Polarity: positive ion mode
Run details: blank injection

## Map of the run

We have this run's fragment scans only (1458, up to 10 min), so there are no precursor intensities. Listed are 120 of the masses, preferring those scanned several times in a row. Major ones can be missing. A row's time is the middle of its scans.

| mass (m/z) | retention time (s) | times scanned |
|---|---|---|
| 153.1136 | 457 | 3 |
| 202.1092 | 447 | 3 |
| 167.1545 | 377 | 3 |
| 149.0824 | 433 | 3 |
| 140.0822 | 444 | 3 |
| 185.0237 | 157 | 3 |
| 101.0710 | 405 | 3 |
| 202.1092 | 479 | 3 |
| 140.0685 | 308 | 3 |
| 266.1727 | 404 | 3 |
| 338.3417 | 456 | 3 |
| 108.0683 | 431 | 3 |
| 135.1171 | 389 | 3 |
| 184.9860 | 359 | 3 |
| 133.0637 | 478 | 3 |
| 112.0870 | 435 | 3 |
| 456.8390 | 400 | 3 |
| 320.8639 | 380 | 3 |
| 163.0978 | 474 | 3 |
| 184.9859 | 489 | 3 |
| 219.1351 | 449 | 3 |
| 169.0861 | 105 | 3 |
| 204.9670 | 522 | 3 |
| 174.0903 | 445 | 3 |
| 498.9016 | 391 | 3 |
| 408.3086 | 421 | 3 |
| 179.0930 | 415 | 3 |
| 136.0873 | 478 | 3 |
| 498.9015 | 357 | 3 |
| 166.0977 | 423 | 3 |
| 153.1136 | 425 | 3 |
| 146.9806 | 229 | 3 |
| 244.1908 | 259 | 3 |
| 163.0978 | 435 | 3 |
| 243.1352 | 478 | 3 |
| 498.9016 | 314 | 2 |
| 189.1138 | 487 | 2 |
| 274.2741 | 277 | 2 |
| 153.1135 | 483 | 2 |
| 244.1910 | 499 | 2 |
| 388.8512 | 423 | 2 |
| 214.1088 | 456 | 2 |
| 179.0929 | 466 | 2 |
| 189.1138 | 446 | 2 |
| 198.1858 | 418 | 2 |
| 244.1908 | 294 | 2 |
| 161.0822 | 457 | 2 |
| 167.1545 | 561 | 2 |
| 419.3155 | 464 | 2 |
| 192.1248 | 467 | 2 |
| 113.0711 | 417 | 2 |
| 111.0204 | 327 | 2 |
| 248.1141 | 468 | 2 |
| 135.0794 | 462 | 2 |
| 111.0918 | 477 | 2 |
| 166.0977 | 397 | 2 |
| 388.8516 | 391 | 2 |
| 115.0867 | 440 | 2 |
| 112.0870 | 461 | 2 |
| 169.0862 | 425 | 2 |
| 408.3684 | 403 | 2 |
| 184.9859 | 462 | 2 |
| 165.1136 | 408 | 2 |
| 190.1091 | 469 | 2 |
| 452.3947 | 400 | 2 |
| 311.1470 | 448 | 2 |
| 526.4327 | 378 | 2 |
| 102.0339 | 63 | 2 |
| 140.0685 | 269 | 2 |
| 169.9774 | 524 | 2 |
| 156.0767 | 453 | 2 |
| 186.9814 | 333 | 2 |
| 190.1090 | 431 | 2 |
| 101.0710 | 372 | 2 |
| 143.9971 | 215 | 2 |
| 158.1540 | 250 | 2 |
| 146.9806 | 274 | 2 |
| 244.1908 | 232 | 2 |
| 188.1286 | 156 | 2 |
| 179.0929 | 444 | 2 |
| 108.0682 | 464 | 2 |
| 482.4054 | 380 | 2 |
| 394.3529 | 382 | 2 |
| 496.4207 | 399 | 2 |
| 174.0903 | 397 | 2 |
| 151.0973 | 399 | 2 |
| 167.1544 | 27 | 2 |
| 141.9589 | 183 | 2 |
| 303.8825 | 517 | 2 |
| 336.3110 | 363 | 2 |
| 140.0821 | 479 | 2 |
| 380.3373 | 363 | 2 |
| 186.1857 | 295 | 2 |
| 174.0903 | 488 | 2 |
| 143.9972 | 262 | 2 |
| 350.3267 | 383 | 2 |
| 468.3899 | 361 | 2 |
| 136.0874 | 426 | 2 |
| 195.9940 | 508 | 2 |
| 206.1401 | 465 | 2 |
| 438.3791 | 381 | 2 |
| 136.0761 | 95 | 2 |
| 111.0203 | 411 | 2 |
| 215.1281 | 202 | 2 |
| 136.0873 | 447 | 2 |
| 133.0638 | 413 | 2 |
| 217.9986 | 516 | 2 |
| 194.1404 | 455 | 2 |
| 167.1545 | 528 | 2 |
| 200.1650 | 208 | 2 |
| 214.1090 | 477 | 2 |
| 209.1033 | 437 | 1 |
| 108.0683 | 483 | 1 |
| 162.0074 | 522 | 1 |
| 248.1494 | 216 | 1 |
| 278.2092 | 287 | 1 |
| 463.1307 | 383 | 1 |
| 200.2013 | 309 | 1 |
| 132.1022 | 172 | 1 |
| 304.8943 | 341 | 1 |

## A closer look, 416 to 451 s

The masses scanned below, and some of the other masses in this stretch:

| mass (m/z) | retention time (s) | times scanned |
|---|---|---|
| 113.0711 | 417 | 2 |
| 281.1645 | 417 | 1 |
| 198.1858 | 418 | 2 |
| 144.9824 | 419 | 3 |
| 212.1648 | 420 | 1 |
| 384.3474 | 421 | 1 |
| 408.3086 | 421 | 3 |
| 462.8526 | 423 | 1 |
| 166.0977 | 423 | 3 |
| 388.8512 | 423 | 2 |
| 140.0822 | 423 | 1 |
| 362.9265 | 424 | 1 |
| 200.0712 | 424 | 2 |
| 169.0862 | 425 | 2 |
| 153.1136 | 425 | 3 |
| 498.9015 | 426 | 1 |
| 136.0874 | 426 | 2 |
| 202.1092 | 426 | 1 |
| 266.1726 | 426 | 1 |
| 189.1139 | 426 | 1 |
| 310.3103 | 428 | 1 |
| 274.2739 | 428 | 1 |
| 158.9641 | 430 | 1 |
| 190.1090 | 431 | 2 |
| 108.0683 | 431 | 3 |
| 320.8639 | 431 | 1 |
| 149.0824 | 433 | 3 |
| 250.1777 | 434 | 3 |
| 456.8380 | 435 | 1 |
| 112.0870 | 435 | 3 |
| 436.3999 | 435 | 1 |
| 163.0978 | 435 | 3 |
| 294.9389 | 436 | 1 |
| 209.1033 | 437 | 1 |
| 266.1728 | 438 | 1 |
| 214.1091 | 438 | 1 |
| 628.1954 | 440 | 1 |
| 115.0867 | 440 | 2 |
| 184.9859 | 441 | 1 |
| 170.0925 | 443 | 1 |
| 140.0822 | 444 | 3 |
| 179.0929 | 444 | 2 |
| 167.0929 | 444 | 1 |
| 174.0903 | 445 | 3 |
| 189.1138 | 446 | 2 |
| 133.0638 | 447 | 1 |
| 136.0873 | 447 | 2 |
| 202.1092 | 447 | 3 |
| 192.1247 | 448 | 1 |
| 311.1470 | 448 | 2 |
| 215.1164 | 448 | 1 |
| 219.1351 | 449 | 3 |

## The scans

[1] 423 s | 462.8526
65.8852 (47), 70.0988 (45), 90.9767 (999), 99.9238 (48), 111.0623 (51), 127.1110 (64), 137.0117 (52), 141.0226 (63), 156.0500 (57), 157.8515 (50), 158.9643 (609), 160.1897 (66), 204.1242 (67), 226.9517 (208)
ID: Probably not a sample metabolite as such: salt cluster ion, C4H8O10Cl2Na6K+.

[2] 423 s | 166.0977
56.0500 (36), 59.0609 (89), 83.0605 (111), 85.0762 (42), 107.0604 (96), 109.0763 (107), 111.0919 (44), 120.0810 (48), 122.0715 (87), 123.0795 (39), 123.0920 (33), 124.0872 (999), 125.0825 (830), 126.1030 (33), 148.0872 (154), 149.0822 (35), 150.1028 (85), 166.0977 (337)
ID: Ion C8H12N3O+, likely [M+H]+ of C8H11N3O; structure open.
Peak formulas, by exact mass: 166.0977 precursor; 148.0872 C8H10N3+ (loss of H2O); 124.0872 C6H10N3+ (loss of C2H2O); 122.0715 C6H8N3+ (loss of C2H4O); 111.0919 C6H11N2+ (loss of C2HNO); 109.0763 C6H9N2+ (loss of C2H3NO); 107.0604 C6H7N2+ (loss of C2H5NO); 85.0762 C4H9N2+ (loss of C4H3NO); 83.0605 C4H7N2+ (loss of C4H5NO); 59.0609 C2H7N2+
Possible structures for C8H11N3O [M+H]+ (probability): N-(2,5-dimethylpyrimidin-4-yl)acetamide, CC(=O)Nc1nc(C)ncc1C (in silico), p=0.09; CC(=O)Nc1cnc(C)nc1C (in silico), p=0.04; CC(=O)Nc1nc(C)cnc1C (in silico), p=0.04; other, p=0.83

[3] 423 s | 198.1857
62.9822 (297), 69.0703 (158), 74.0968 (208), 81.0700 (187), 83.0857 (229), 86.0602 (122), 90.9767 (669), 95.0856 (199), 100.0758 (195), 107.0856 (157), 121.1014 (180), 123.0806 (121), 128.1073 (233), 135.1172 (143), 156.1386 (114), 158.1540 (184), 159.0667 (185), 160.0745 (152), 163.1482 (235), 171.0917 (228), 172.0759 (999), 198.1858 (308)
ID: Ion C12H24NO+, likely [M+H]+ of C12H23NO; structure open.
Peak formulas, by exact mass: 198.1858 precursor; 163.1482 C12H19+ (loss of H2O + NH3); 158.1540 C9H20NO+ (loss of C3H4); 156.1386 C9H18NO+ (loss of C3H6); 135.1172 C10H15+; 128.1073 C7H14NO+ (loss of C5H10); 121.1014 C9H13+; 107.0856 C8H11+; 100.0758 C5H10NO+ (loss of C7H14); 95.0856 C7H11+; 86.0602 C4H8NO+; 83.0857 C6H11+; 81.0700 C6H9+; 74.0968 C4H12N+; 69.0703 C5H9+

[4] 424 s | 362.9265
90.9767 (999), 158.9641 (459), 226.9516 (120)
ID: Reads as salt cluster ion.

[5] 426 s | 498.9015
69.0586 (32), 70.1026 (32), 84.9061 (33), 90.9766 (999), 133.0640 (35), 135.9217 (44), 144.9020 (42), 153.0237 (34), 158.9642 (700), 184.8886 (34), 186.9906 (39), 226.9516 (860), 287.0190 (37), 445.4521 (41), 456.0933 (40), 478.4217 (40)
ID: Reads as salt cluster ion.

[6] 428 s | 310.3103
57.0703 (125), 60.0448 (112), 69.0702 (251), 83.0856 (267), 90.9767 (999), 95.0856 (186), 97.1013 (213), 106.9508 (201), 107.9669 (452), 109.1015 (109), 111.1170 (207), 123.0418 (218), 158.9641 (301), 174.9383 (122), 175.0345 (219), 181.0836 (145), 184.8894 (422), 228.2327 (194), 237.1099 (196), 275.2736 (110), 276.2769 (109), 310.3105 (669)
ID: Tentative composition C20H40NO+. Much of the strong signal is not assigned to this ion.

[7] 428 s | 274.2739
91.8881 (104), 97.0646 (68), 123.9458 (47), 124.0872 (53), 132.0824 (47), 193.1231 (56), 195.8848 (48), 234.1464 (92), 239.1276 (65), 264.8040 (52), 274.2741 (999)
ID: Tentative composition C16H36NO2+.

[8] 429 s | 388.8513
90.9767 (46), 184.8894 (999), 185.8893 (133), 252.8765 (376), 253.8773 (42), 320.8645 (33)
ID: Reads as inorganic or metal-containing ion.

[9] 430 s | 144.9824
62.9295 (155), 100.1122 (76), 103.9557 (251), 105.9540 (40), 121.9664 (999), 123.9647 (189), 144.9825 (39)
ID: Reads as inorganic or metal-containing ion.

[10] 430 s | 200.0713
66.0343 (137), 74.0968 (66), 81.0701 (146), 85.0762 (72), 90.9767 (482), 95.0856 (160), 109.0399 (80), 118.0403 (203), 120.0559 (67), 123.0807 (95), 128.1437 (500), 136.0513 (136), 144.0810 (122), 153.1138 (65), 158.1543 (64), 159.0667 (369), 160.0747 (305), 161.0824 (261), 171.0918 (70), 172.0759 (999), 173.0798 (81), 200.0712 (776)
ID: Tentative composition C12H10NO2+. The call may need more than this one scan.

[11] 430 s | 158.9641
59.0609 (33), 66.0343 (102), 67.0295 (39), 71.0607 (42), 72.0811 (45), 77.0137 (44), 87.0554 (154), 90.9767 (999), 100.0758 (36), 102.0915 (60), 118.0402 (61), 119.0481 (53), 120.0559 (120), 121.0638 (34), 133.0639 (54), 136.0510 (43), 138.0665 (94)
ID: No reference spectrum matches. No formula scored well.

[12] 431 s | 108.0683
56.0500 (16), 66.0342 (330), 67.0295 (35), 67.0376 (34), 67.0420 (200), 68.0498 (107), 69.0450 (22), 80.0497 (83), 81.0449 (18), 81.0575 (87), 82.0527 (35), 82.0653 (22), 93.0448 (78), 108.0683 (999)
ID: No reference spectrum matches. No formula scored well. Precursor loses HCN to 81.0575. By mass alone: 93.0448 C5H5N2+, 81.0449 C4H5N2+, 80.0497 C5H6N+, 69.0450 C3H5N2+, 68.0498 C4H6N+, 67.0295 C3H3N2+, 66.0342 C4H4N+.

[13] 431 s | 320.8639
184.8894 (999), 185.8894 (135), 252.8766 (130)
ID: Reads as inorganic or metal-containing ion.

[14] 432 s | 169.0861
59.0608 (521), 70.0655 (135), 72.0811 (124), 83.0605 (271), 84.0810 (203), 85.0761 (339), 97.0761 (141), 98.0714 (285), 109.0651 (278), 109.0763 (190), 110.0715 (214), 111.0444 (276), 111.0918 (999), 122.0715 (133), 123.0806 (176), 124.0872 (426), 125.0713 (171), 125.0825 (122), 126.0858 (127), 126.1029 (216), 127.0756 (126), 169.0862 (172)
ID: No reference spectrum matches. No formula scored well. Precursor loses C2H2O to 127.0756, CH2O2 to 123.0806, C2H4O2 to 109.0651. By mass alone: 127.0756 C7H11O2+, 125.0713 C6H9N2O+, 124.0872 C6H10N3+, 123.0806 C8H11O+, 122.0715 C6H8N3+, 111.0918 C6H11N2+, 111.0444 C6H7O2+, 110.0715 C5H8N3+, 109.0763 C6H9N2+, 109.0651 C7H9O+, 98.0714 C4H8N3+, 97.0761 C5H9N2+, 59.0608 C2H7N2+.

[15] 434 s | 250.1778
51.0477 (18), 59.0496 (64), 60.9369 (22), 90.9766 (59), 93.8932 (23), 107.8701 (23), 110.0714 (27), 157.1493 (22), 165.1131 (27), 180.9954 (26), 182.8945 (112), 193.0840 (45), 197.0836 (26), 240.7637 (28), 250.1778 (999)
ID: Composition C13H25NNaO2+; not identified further. Another ion of the same compound would help confirm this.

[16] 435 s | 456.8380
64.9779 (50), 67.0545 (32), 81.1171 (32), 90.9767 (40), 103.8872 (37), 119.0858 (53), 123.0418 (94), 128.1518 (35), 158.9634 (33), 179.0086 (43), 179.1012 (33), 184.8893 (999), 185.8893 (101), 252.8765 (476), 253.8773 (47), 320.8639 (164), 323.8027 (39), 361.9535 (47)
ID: Reads as inorganic or metal-containing ion.

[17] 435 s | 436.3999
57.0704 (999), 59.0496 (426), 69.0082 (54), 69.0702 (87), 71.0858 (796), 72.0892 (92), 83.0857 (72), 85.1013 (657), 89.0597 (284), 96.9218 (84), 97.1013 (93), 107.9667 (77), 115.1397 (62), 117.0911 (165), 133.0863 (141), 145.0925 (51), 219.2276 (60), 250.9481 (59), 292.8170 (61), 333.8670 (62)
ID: [M+NH4]+ of C24H50O5; a weak lead is CCCCCCCCCCCCOCC(C)OCC(C)OCC(C)OCC(C)O or something close to it.
Peak formulas, by exact mass: 117.0911 C6H13O2+; 97.1013 C7H13+; 85.1013 C6H13+; 83.0857 C6H11+; 71.0858 C5H11+; 69.0702 C5H9+; 59.0496 C3H7O+; 57.0704 C4H9+

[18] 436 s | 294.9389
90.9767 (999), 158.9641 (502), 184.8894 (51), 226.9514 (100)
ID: Reads as salt cluster ion.

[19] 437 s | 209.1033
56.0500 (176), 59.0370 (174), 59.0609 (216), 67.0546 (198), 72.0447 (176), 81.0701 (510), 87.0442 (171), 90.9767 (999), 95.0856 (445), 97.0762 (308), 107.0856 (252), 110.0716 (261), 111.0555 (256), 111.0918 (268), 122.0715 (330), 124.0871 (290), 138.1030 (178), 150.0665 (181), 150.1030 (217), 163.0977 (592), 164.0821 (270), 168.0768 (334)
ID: Tentative composition C9H13N4O2+.
Peak formulas, by exact mass: 168.0768 C7H10N3O2+ (loss of C2H3N); 164.0821 C8H10N3O+ (loss of CH3NO); 163.0977 C8H11N4+ (loss of CH2O2); 150.1030 C8H12N3+ (loss of CHNO2); 150.0665 C7H8N3O+ (loss of C2H5NO); 138.1030 C7H12N3+ (loss of C2HNO2); 124.0871 C6H10N3+ (loss of C3H3NO2); 122.0715 C6H8N3+ (loss of C3H5NO2); 111.0918 C6H11N2+ (loss of C3H2N2O2); 111.0555 C5H7N2O+ (loss of C4H6N2O); 110.0716 C5H8N3+ (loss of C4H5NO2); 97.0762 C5H9N2+; 95.0856 C7H11+; 87.0442 C4H7O2+; 81.0701 C6H9+; 72.0447 C3H6NO+; 67.0546 C5H7+; 59.0609 C2H7N2+; 56.0500 C3H6N+

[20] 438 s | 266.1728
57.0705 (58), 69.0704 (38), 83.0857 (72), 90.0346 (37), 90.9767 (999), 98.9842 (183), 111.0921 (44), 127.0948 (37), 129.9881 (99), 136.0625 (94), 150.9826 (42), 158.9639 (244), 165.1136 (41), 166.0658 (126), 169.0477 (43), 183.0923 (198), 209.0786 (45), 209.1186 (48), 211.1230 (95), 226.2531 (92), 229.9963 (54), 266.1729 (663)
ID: Composition C13H25NNaO3+; not identified further. Another ion of the same compound would help confirm this. Much of the strong signal is not assigned to this ion.

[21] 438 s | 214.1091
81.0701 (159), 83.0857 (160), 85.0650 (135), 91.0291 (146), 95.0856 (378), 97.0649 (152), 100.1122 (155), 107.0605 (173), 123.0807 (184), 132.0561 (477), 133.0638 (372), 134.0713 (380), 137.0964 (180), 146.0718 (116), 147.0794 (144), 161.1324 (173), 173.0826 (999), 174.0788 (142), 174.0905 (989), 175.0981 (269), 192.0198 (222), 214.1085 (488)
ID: Tentative composition C11H12N5+.
Peak formulas, by exact mass: 214.1085 precursor; 175.0981 C9H11N4+ (loss of C2HN); 174.0905 C9H10N4+•; 173.0826 C9H9N4+ (loss of C2H3N); 147.0794 C8H9N3+•; 146.0718 C8H8N3+ (loss of C3H4N2); 134.0713 C7H8N3+ (loss of C4H4N2); 133.0638 C7H7N3+•; 132.0561 C7H6N3+ (loss of C4H6N2); 107.0605 C6H7N2+; 91.0291 C5H3N2+; 81.0701 C6H9+
Possible structures for C11H11N5 [M+H]+ (probability): 2-Amino-3,8-dimethylimidazo-[4,5-f]quinoxaline (MeIQx), Cc1cnc2ccc3c(nc(N)n3C)c2n1, p=0.10; other, p=0.90

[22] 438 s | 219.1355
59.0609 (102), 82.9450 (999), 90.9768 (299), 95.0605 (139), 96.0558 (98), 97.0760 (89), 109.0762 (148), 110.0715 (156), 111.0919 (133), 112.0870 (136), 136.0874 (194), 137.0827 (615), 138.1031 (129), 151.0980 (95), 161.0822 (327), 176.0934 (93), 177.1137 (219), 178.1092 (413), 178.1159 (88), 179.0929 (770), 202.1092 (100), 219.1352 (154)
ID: Composition C10H15N6+; not identified further. This scan alone may not settle the call.
Peak formulas, by exact mass: 219.1352 precursor; 202.1092 C10H12N5+ (loss of NH3); 178.1092 C8H12N5+ (loss of C2H3N); 176.0934 C8H10N5+ (loss of C2H5N); 161.0822 C8H9N4+ (loss of C2H6N2); 151.0980 C7H11N4+ (loss of C3H4N2); 138.1031 C7H12N3+ (loss of C3H3N3); 137.0827 C6H9N4+ (loss of C4H6N2); 136.0874 C7H10N3+ (loss of C3H5N3); 112.0870 C5H10N3+; 111.0919 C6H11N2+; 110.0715 C5H8N3+; 109.0762 C6H9N2+; 97.0760 C5H9N2+; 96.0558 C4H6N3+; 95.0605 C5H7N2+; 59.0609 C2H7N2+

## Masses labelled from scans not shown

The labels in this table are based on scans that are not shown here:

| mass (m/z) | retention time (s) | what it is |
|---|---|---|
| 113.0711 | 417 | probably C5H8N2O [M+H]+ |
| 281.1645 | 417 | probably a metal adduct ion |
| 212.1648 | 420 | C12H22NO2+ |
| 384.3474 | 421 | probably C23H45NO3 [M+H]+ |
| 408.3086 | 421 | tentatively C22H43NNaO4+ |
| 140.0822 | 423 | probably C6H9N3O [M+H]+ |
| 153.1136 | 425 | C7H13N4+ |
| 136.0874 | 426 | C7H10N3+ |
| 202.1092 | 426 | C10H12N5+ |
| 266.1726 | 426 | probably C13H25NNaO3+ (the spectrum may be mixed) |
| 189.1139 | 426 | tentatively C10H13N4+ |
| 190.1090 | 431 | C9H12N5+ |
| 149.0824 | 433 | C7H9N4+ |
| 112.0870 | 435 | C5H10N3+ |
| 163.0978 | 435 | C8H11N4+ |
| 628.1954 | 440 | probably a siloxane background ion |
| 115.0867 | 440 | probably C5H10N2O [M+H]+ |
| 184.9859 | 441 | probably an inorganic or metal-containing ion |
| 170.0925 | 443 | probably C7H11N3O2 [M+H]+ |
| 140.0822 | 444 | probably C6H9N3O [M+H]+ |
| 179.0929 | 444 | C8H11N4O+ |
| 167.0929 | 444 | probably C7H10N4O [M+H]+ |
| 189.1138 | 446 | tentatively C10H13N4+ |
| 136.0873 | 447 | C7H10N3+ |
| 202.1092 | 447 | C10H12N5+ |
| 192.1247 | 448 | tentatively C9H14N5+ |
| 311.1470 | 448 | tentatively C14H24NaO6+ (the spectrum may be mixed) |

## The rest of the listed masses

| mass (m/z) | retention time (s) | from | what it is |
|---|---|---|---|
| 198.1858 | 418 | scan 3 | probably C12H23NO [M+H]+ |
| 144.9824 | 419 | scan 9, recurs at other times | probably an inorganic or metal-containing ion (perhaps background, or a peak's tail) |
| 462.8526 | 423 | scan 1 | probably a salt cluster ion |
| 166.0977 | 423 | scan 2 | probably C8H11N3O [M+H]+ |
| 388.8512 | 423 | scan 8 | probably an inorganic or metal-containing ion |
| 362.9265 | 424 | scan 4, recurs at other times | probably a salt cluster ion (perhaps background, or a peak's tail) |
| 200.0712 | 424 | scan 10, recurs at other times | tentatively C12H10NO2+ (perhaps background, or a peak's tail) |
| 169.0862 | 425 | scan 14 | unlabelled |
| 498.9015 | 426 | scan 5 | probably a salt cluster ion |
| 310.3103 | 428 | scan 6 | tentatively C20H40NO+ (the spectrum may be mixed) |
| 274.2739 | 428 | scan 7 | tentatively C16H36NO2+ |
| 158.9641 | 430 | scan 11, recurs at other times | unlabelled (perhaps background, or a peak's tail) |
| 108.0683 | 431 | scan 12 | unlabelled |
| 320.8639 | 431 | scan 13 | probably an inorganic or metal-containing ion |
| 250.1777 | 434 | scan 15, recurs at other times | probably C13H25NNaO2+ (perhaps background, or a peak's tail) |
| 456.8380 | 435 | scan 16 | probably an inorganic or metal-containing ion |
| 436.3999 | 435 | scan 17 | tentatively CCCCCCCCCCCCOCC(C)OCC(C)OCC(C)OCC(C)O or an isomer, C24H50O5 [M+NH4]+, usually a lab contaminant |
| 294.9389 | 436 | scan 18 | probably a salt cluster ion |
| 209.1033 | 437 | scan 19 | tentatively C9H13N4O2+ |
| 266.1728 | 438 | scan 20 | probably C13H25NNaO3+ (the spectrum may be mixed) |
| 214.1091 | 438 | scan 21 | tentatively C11H12N5+ |
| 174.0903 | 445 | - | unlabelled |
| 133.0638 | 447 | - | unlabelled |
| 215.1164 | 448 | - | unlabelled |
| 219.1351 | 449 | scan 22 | probably C10H15N6+ |